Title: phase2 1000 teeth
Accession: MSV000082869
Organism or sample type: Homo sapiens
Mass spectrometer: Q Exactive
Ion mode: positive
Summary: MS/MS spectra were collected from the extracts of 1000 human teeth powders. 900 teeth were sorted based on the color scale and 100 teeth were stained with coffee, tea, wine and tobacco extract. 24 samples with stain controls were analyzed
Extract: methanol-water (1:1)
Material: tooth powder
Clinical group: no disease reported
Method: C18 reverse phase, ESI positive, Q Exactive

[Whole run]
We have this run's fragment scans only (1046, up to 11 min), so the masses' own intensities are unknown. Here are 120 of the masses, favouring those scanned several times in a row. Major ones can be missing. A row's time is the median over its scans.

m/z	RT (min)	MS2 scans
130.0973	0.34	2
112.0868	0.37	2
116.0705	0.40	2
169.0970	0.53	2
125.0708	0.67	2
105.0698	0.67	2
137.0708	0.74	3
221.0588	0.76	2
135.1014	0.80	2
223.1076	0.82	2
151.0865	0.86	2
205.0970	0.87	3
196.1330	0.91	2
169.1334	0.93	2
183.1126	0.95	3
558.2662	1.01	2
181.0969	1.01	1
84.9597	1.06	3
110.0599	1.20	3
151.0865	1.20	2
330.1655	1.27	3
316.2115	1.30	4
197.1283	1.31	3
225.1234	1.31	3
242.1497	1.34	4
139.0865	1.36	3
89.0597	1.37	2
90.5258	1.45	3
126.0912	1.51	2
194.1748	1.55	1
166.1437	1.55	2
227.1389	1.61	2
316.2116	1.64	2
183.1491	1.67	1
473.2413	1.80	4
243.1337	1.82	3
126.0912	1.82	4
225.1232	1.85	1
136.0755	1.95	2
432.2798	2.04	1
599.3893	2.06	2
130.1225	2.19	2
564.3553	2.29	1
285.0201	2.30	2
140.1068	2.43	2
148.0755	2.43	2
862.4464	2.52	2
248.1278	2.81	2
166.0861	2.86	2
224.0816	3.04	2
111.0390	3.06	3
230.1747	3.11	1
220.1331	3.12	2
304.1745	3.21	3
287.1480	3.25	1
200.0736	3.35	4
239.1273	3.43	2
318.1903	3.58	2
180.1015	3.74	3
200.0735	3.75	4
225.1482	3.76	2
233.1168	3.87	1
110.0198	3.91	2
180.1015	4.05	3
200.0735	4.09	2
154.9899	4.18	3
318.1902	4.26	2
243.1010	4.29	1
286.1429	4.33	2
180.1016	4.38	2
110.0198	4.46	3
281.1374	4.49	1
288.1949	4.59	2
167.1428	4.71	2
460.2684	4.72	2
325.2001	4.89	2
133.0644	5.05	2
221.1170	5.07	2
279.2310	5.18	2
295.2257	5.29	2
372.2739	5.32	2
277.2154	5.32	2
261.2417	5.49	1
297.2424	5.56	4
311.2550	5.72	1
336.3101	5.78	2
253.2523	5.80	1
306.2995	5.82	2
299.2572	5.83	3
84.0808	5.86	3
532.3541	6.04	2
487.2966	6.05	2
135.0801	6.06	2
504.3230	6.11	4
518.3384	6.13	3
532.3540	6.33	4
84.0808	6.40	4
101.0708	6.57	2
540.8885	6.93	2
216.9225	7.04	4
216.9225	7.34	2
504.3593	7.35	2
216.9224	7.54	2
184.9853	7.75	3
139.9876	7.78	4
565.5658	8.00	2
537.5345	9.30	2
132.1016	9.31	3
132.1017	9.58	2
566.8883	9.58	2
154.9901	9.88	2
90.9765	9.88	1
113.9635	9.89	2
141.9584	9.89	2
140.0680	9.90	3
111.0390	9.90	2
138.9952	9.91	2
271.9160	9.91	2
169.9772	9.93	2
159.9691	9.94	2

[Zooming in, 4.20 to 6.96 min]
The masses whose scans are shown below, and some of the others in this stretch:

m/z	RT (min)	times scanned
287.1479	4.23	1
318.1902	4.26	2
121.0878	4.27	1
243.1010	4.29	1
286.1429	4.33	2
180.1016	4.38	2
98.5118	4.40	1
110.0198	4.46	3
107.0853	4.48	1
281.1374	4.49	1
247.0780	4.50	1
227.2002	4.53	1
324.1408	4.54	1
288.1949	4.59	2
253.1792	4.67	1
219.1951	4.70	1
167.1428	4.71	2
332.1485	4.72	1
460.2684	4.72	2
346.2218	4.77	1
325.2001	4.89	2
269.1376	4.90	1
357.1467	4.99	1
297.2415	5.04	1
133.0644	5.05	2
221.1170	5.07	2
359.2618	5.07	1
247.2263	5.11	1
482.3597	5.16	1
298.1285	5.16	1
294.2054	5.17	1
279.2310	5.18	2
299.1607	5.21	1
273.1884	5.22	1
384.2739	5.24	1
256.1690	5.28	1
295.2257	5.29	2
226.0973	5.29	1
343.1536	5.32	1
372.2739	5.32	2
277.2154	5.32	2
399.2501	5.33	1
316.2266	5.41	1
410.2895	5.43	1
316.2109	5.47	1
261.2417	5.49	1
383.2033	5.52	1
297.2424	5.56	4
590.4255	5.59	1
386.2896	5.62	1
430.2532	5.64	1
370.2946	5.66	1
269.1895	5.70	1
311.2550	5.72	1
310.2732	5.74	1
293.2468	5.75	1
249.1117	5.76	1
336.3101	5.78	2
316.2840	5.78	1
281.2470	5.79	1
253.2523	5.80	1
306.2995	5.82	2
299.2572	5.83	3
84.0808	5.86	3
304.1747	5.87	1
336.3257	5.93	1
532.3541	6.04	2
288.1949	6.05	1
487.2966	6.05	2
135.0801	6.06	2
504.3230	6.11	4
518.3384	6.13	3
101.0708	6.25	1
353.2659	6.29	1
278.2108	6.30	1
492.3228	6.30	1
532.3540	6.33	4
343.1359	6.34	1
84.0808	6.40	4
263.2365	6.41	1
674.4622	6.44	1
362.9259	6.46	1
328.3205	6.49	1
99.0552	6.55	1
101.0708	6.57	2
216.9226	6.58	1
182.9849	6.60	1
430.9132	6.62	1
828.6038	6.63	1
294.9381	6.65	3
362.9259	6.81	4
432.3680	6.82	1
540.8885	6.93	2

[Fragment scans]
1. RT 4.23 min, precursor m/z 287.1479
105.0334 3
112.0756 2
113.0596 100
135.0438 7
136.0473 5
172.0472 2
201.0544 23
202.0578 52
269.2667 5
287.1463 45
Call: Tentatively C=C(C)C(=O)OCCOCCOCCOC(=O)C(=C)C (C14H22O6, [M+H]+).
Annotated peaks: 113.0596 C6H9O2+ | 135.0438 C8H7O2+ | 287.1463 C14H23O6+ (precursor)
Structure candidates for C14H22O6 [M+H]+, most likely first: C=C(C)C(=O)OCCOCCOCCOC(=O)C(=C)C, p=0.55 | not listed, p=0.45

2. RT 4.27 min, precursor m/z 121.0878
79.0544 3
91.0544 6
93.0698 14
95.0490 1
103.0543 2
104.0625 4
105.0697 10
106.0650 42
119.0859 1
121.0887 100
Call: Low-mass fragments fit 106.0650 C7H8N+, 105.0697 C8H9+, 93.0698 C7H9+, 91.0544 C7H7+, 79.0544 C6H7+.

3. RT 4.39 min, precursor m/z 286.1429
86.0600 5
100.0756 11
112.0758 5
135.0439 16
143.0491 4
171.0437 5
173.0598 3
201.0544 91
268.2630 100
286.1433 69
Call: Tentatively Piperine, O=C(C=CC=Cc1ccc2c(c1)OCO2)N1CCCCC1 (C17H19NO3, [M+H]+). Class: Benzodioxoles.
Annotated peaks: 86.0600 C4H8NO+ | 100.0756 C5H10NO+ | 112.0758 C6H10NO+ | 135.0439 C8H7O2+ | 143.0491 C10H7O+ | 171.0437 C11H7O2+ | 201.0544 C12H9O3+ | 286.1433 C17H20NO3+ (precursor)
Structure candidates for C17H19NO3 [M+H]+, most likely first: Piperine, O=C(C=CC=Cc1ccc2c(c1)OCO2)N1CCCCC1, p=0.64 | CC1CCCN1C(=O)C=CC=Cc1ccc2c(c1)OCO2, p=0.04 | O=C(C=CC=Cc1cccc2c1OCO2)N1CCCCC1, p=0.03 | not listed, p=0.29

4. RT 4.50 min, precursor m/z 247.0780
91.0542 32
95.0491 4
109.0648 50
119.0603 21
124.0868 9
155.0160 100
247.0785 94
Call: Likely 1-methyl-4-(4-methylphenyl)sulfonylbenzene, Cc1ccc(S(=O)(=O)c2ccc(C)cc2)cc1 (C14H14O2S, [M+H]+). Class: Benzene and substituted derivatives.
Annotated peaks: 91.0542 C7H7+ | 109.0648 C7H9O+ | 155.0160 C7H7O2S+ | 247.0785 C14H15O2S+ (precursor)
Structure candidates for C14H14O2S [M+H]+, most likely first: 1-methyl-4-(4-methylphenyl)sulfonylbenzene, Cc1ccc(S(=O)(=O)c2ccc(C)cc2)cc1, p=0.73 | not listed, p=0.27

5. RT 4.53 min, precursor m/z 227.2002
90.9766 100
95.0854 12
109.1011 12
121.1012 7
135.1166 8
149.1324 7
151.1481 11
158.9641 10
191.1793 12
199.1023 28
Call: Likely formula C14H26O2 ([M+H]+, ion C14H27O2+). Some main peaks are unassigned, so the spectrum may be mixed.

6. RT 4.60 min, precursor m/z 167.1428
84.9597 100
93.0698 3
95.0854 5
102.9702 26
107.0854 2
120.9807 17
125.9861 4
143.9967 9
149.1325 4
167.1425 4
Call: Tentative composition C11H19O+. The call may need more than this one scan. Some main peaks are unassigned, so the spectrum may be mixed.

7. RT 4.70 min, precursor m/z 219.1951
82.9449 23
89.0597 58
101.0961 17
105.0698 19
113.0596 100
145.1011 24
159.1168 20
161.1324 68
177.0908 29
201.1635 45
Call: Ion formula C12H27O3+; adduct and structure open. A better scan would help confirm this.

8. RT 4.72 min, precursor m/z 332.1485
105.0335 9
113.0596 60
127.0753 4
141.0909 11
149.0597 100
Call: Tentatively Diethylene glycol dibenzoate, O=C(OCCOCCOC(=O)c1ccccc1)c1ccccc1 (C18H18O5, [M+NH4]+).
Annotated peaks: 105.0335 C7H5O+ | 113.0596 C6H9O2+ | 141.0909 C8H13O2+ | 149.0597 C9H9O2+
Structure candidates for C18H18O5 [M+NH4]+, most likely first: Diethylene glycol dibenzoate, O=C(OCCOCCOC(=O)c1ccccc1)c1ccccc1, p=0.69 | not listed, p=0.31

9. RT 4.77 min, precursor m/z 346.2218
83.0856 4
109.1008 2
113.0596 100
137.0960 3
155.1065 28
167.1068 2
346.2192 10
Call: Likely formula C17H28O6 ([M+NH4]+, ion C17H32NO6+).
Annotated peaks: 113.0596 C6H9O2+ | 155.1065 C9H15O2+ | 346.2192 C17H32NO6+ (precursor)

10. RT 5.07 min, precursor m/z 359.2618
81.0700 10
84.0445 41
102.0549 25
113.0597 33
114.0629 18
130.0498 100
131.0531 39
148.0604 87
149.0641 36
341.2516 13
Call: [M+H]+ of C19H35NO5; probably 2-(tetradecanoylamino)pentanedioic acid, CCCCCCCCCCCCCC(=O)NC(CCC(=O)O)C(=O)O or a near isomer. Class: Carboxylic acids and derivatives. What was isolated is the M+1 isotope of that ion.

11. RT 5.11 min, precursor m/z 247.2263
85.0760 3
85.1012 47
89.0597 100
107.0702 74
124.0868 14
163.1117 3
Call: [M+H]+ of C14H30O3; a weak lead is 2-(2-decoxyethoxy)ethanol, CCCCCCCCCCOCCOCCO or something close to it. Class: Organooxygen compounds.
Annotated peaks: 85.1012 C6H13+ | 107.0702 C4H11O3+

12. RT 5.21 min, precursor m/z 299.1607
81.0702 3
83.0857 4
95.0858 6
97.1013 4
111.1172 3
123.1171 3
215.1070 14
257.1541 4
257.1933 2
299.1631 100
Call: Tentative composition C17H24NaO3+. This ion alone may not settle the call.
Annotated peaks: 81.0702 C6H9+ | 83.0857 C6H11+ | 95.0858 C7H11+ | 97.1013 C7H13+ | 111.1172 C8H15+ | 123.1171 C9H15+ | 215.1070 C14H15O2+ | 257.1541 C17H21O2+ | 299.1631 C17H24NaO3+ (precursor)

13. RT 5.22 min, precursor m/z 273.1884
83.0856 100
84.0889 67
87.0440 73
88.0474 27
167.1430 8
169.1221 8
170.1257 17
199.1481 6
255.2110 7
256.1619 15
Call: Likely formula C14H22O4 ([M+NH4]+, ion C14H26NO4+). What was isolated is the M+1 isotope of that ion.

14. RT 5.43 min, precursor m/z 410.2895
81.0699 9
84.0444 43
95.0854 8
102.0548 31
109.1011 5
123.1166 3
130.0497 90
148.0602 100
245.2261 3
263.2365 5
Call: Likely formula C23H39NO5 ([M+H]+, ion C23H40NO5+). Class: Carboxylic acids and derivatives.
Annotated peaks: 81.0699 C6H9+ | 84.0444 C4H6NO+ | 95.0854 C7H11+ | 102.0548 C4H8NO2+ | 109.1011 C8H13+ | 130.0497 C5H8NO3+ | 148.0602 C5H10NO4+ | 263.2365 C18H31O+

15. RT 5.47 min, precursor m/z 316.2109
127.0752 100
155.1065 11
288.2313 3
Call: Likely formula C16H26O5 ([M+NH4]+, ion C16H30NO5+).
Annotated peaks: 127.0752 C7H11O2+ | 155.1065 C9H15O2+

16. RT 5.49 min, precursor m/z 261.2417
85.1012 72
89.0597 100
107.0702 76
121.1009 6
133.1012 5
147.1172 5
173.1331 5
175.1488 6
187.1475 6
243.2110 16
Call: [M+H]+ of C15H32O3; a weak lead is 2-(2-undecoxyethoxy)ethanol, CCCCCCCCCCCOCCOCCO or something close to it. Class: Organooxygen compounds.
Annotated peaks: 85.1012 C6H13+ | 107.0702 C4H11O3+ | 121.1009 C9H13+

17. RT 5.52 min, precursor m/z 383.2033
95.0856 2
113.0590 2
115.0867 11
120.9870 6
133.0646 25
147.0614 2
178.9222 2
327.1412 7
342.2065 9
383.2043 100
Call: Likely Tributyl citrate, CCCCOC(=O)CC(O)(CC(=O)OCCCC)C(=O)OCCCC (C18H32O7, [M+Na]+). This ion alone may not settle the call.
Annotated peaks: 95.0856 C7H11+ | 113.0590 C6H9O2+ | 133.0646 C9H9O+ | 327.1412 C14H24NaO7+ | 383.2043 C18H32NaO7+ (precursor)

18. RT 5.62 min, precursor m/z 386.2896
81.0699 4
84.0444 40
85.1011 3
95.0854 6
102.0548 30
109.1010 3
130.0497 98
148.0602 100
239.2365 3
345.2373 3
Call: [M+H]+ of C21H39NO5; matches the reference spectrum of CCCCCCCCCCCCCCCC(=O)NC(CCC(=O)O)C(=O)O. The spectrum does not place double bonds or branches.
Annotated peaks: 81.0699 C6H9+ | 84.0444 C4H6NO+ | 85.1011 C6H13+ | 95.0854 C7H11+ | 102.0548 C4H8NO2+ | 109.1010 C8H13+ | 130.0497 C5H8NO3+ | 148.0602 C5H10NO4+ | 239.2365 C16H31O+

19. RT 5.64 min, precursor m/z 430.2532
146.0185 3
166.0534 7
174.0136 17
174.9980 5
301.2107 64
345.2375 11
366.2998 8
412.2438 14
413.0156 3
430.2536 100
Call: Appears at about the same time as scan 18, and together they fit one molecule, C21H39NO5, as [M+H]+ there and [M+2Na-H]+ here. From this scan alone: Candidate ion formulas, none certain: C22H41NO3PS+ 0.71; C20H36N3O7+ 0.29. The first would be C22H40NO3PS as [M+H]+. Precursor loses H2O to 412.2438, C5H7NO3 to 301.2107.

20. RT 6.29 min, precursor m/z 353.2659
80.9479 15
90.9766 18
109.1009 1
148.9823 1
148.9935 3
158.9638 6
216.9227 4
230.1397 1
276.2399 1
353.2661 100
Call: Ion formula C19H38NaO4+; adduct and structure open. A better scan would help confirm this.

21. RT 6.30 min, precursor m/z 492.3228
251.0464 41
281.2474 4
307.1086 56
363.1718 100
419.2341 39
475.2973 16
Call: Tentatively bis(2,4-ditert-butylphenyl) hydrogen phosphate, CC(C)(C)c1ccc(OP(=O)(O)Oc2ccc(C(C)(C)C)cc2C(C)(C)C)c(C(C)(C)C)c1 (C28H43O4P, [M+NH4]+). Class: Organic phosphoric acids and derivatives.
Annotated peaks: 251.0464 C12H12O4P+ | 307.1086 C16H20O4P+ | 363.1718 C20H28O4P+ | 419.2341 C24H36O4P+ | 475.2973 C28H44O4P+
Structure candidates for C28H43O4P [M+NH4]+, most likely first: bis(2,4-ditert-butylphenyl) hydrogen phosphate, CC(C)(C)c1ccc(OP(=O)(O)Oc2ccc(C(C)(C)C)cc2C(C)(C)C)c(C(C)(C)C)c1, p=0.64 | bis(2,6-ditert-butylphenyl) hydrogen phosphate, CC(C)(C)c1cccc(C(C)(C)C)c1OP(=O)(O)Oc1c(C(C)(C)C)cccc1C(C)(C)C, p=0.04 | bis(3,5-ditert-butylphenyl) hydrogen phosphate, CC(C)(C)c1cc(OP(=O)(O)Oc2cc(C(C)(C)C)cc(C(C)(C)C)c2)cc(C(C)(C)C)c1, p=0.03 | not listed, p=0.29

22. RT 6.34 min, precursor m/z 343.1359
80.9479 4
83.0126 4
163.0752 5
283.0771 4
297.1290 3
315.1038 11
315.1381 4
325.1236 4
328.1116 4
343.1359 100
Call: Precursor loses C2H4 to 315.1038. Low-mass fragments fit 83.0126 C4H3O2+.

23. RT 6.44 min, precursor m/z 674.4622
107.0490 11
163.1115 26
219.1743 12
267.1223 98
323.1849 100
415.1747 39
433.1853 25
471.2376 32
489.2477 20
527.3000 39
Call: Likely CC(C)(C)c1cc(CCC(=O)OCC(CO)(CO)COC(=O)CCc2cc(C(C)(C)C)c(O)c(C(C)(C)C)c2)cc(C(C)(C)C)c1O (C39H60O8, [M+NH4]+). Class: Benzene and substituted derivatives.
Annotated peaks: 107.0490 C7H7O+ hydroxybenzyl | 163.1115 C11H15O+ | 219.1743 C15H23O+ | 267.1223 C14H19O5+ | 323.1849 C18H27O5+ | 433.1853 C23H29O8+ | 489.2477 C27H37O8+
Structure candidates for C39H60O8 [M+NH4]+, most likely first: CC(C)(C)c1cc(CCC(=O)OCC(CO)(CO)COC(=O)CCc2cc(C(C)(C)C)c(O)c(C(C)(C)C)c2)cc(C(C)(C)C)c1O, p=0.77 | not listed, p=0.23

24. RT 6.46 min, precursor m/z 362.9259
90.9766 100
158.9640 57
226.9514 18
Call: Reads as salt cluster ion.

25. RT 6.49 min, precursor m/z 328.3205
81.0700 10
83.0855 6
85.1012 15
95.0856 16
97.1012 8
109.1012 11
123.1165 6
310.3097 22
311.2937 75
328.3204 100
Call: [M+H]+ of C20H41NO2; probably NAE 18:0, CCCCCCCCCCCCCCCCCC(=O)NCCO or a near isomer. Class: Organonitrogen compounds.
Annotated peaks: 81.0700 C6H9+ | 83.0855 C6H11+ | 85.1012 C6H13+ | 95.0856 C7H11+ | 97.1012 C7H13+ | 109.1012 C8H13+ | 123.1165 C9H15+ | 310.3097 C20H40NO+ | 311.2937 C20H39O2+ | 328.3204 C20H42NO2+ (precursor)

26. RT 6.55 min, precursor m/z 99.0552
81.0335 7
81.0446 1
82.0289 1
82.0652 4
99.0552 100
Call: Likely formula C4H6N2O ([M+H]+, ion C4H7N2O+).

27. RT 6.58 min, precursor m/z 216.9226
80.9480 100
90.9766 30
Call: Likely salt cluster ion: C2H2O4ClNa4+.

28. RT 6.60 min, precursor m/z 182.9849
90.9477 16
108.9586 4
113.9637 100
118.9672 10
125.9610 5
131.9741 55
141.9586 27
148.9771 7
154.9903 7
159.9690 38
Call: Reads as inorganic or metal-containing ion.

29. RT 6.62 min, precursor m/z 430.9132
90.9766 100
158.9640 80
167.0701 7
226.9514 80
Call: Reads as salt cluster ion.

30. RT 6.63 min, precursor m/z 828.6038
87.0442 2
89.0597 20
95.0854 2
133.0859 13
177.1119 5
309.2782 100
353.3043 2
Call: [M+NH4]+ of C42H82O14; a weak lead is CCCCCCCCC=CCCCCCCCC(=O)OCCOCCOCCOCCOCCOCCOCCOCCOCCOCCOCCOCCO or something close to it.
Annotated peaks: 89.0597 C4H9O2+ | 133.0859 C6H13O3+ | 177.1119 C8H17O4+ | 309.2782 C20H37O2+

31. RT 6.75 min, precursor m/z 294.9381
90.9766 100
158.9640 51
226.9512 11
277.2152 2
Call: Reads as salt cluster ion.

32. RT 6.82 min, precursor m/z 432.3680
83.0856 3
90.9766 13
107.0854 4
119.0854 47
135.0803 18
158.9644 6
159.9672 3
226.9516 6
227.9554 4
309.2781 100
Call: Likely formula C24H46O5 ([M+NH4]+, ion C24H50NO5+). Some main peaks are unassigned, so the spectrum may be mixed.

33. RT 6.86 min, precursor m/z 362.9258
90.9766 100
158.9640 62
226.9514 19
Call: Reads as salt cluster ion.

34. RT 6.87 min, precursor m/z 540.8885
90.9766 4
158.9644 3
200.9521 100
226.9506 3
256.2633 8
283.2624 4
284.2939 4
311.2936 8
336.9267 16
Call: Reads as inorganic or metal-containing ion.

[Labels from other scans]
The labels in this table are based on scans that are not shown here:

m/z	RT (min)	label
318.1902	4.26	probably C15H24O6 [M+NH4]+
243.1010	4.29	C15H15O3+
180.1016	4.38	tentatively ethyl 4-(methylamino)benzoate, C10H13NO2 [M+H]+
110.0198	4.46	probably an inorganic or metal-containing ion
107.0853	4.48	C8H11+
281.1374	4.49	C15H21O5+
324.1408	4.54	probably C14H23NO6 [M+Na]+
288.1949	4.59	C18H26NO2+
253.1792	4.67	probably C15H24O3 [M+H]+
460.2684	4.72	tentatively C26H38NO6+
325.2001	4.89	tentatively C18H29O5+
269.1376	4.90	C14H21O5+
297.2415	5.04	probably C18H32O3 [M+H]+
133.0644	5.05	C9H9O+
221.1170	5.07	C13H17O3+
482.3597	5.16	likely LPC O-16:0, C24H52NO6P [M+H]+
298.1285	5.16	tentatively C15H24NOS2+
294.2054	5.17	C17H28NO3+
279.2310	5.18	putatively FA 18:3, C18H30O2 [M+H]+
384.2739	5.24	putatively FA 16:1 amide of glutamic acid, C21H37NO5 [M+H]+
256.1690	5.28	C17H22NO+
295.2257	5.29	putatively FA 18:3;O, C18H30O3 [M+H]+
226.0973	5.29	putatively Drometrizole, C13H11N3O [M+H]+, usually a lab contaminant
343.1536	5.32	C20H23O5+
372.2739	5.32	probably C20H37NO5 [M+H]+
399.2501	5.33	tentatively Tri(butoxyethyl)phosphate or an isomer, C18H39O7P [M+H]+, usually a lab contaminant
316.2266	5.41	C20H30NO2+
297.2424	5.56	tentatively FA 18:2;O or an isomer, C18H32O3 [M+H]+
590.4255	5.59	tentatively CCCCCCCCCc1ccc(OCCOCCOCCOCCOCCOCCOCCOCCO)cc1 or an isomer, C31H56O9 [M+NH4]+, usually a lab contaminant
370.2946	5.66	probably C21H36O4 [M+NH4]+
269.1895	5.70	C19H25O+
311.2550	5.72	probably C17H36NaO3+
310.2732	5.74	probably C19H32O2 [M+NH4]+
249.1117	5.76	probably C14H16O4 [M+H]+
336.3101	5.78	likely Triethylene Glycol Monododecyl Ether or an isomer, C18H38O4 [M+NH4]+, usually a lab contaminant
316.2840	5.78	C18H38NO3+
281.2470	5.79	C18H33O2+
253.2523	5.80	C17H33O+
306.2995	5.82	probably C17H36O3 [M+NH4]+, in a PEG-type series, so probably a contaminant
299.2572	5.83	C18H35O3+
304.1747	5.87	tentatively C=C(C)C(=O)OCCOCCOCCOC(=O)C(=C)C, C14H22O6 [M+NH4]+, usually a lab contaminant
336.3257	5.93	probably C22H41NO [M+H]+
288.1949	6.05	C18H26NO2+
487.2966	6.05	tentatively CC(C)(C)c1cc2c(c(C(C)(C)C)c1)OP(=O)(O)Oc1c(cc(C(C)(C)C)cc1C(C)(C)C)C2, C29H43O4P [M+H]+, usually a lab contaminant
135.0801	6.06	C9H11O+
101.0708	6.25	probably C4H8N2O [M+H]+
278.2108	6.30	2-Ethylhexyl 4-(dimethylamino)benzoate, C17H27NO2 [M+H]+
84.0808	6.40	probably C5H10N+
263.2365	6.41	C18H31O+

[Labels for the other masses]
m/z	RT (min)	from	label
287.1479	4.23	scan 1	tentatively C=C(C)C(=O)OCCOCCOCCOC(=O)C(=C)C, C14H22O6 [M+H]+, usually a lab contaminant
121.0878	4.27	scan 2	not assigned
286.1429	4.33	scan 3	tentatively Piperine, C17H19NO3 [M+H]+
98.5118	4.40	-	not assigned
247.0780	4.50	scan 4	likely 1-methyl-4-(4-methylphenyl)sulfonylbenzene, C14H14O2S [M+H]+, usually a lab contaminant
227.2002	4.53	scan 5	probably C14H26O2 [M+H]+ (the spectrum may be mixed)
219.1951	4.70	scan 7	probably C12H27O3+
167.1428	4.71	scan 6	tentatively C11H19O+ (the spectrum may be mixed)
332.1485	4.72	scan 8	tentatively Diethylene glycol dibenzoate, C18H18O5 [M+NH4]+, usually a lab contaminant
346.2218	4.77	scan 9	probably C17H28O6 [M+NH4]+
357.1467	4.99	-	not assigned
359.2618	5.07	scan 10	perhaps an isotope peak of C19H36NO5+
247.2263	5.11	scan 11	tentatively 2-(2-decoxyethoxy)ethanol or an isomer, C14H30O3 [M+H]+, usually a lab contaminant
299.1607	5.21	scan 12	tentatively C17H24NaO3+
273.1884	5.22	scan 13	perhaps an isotope peak of C14H26NO4+
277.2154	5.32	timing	probably [M+H-H2O]+ of the molecule that gives 295.2257 (putatively FA 18:3;O)
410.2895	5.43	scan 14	probably C23H39NO5 [M+H]+
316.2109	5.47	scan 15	probably C16H26O5 [M+NH4]+
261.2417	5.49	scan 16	tentatively 2-(2-undecoxyethoxy)ethanol or an isomer, C15H32O3 [M+H]+, usually a lab contaminant
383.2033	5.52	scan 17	likely Tributyl citrate, C18H32O7 [M+Na]+, usually a lab contaminant
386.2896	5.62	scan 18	putatively CCCCCCCCCCCCCCCC(=O)NC(CCC(=O)O)C(=O)O or an isomer, C21H39NO5 [M+H]+
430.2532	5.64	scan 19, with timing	probably [M+2Na-H]+ of the molecule that gives 386.2896 (putatively CCCCCCCCCCCCCCCC(=O)NC(CCC(=O)O)C(=O)O or an isomer)
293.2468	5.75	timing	probably [M+H]+ of the molecule that gives 310.2732 (C19H32O2)
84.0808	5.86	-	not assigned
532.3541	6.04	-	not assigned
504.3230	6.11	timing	probably [M+NH4]+ of the molecule that gives 487.2966 (C29H43O4P), usually a lab contaminant
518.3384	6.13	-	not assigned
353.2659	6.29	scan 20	probably C19H38NaO4+
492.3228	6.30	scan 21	tentatively bis(2,4-ditert-butylphenyl) hydrogen phosphate, C28H43O4P [M+NH4]+, usually a lab contaminant
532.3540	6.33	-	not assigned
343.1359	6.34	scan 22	not assigned
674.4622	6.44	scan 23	likely CC(C)(C)c1cc(CCC(=O)OCC(CO)(CO)COC(=O)CCc2cc(C(C)(C)C)c(O)c(C(C)(C)C)c2)cc(C(C)(C)C)c1O, C39H60O8 [M+NH4]+, usually a lab contaminant
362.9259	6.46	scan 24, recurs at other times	probably a salt cluster ion (perhaps background, or a peak's tail)
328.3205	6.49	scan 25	likely NAE 18:0 or an isomer, C20H41NO2 [M+H]+
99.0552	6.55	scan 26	probably C4H6N2O [M+H]+
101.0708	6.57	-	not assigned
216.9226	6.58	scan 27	probably a salt cluster ion
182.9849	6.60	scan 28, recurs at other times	probably an inorganic or metal-containing ion (perhaps background, or a peak's tail)
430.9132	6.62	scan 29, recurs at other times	probably a salt cluster ion (perhaps background, or a peak's tail)
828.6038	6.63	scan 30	tentatively CCCCCCCCC=CCCCCCCCC(=O)OCCOCCOCCOCCOCCOCCOCCOCCOCCOCCOCCOCCO or an isomer, C42H82O14 [M+NH4]+, usually a lab contaminant
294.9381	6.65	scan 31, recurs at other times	probably a salt cluster ion (perhaps background, or a peak's tail)
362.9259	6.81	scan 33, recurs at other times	probably a salt cluster ion (perhaps background, or a peak's tail)
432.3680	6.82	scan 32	probably C24H46O5 [M+NH4]+ (the spectrum may be mixed)
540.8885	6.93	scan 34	probably an inorganic or metal-containing ion

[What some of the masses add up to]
- At 5.29 min, 2 masses probably come from one molecule, putatively FA 18:3;O (C18H30O3): 295.2257 [M+H]+ and 277.2154 [M+H-H2O]+.
- At 5.62 min, 2 masses probably come from one molecule, putatively CCCCCCCCCCCCCCCC(=O)NC(CCC(=O)O)C(=O)O or an isomer (C21H39NO5): 386.2896 [M+H]+ and 430.2532 [M+2Na-H]+.
- At 5.74 min, 2 masses probably come from one molecule, C19H32O2: 310.2732 [M+NH4]+ and 293.2468 [M+H]+.
- At 6.05 min, 2 masses probably come from one molecule, tentatively CC(C)(C)c1cc2c(c(C(C)(C)C)c1)OP(=O)(O)Oc1c(cc(C(C)(C)C)cc1C(C)(C)C)C2 (C29H43O4P), usually a lab contaminant: 487.2966 [M+H]+ and 504.3230 [M+NH4]+.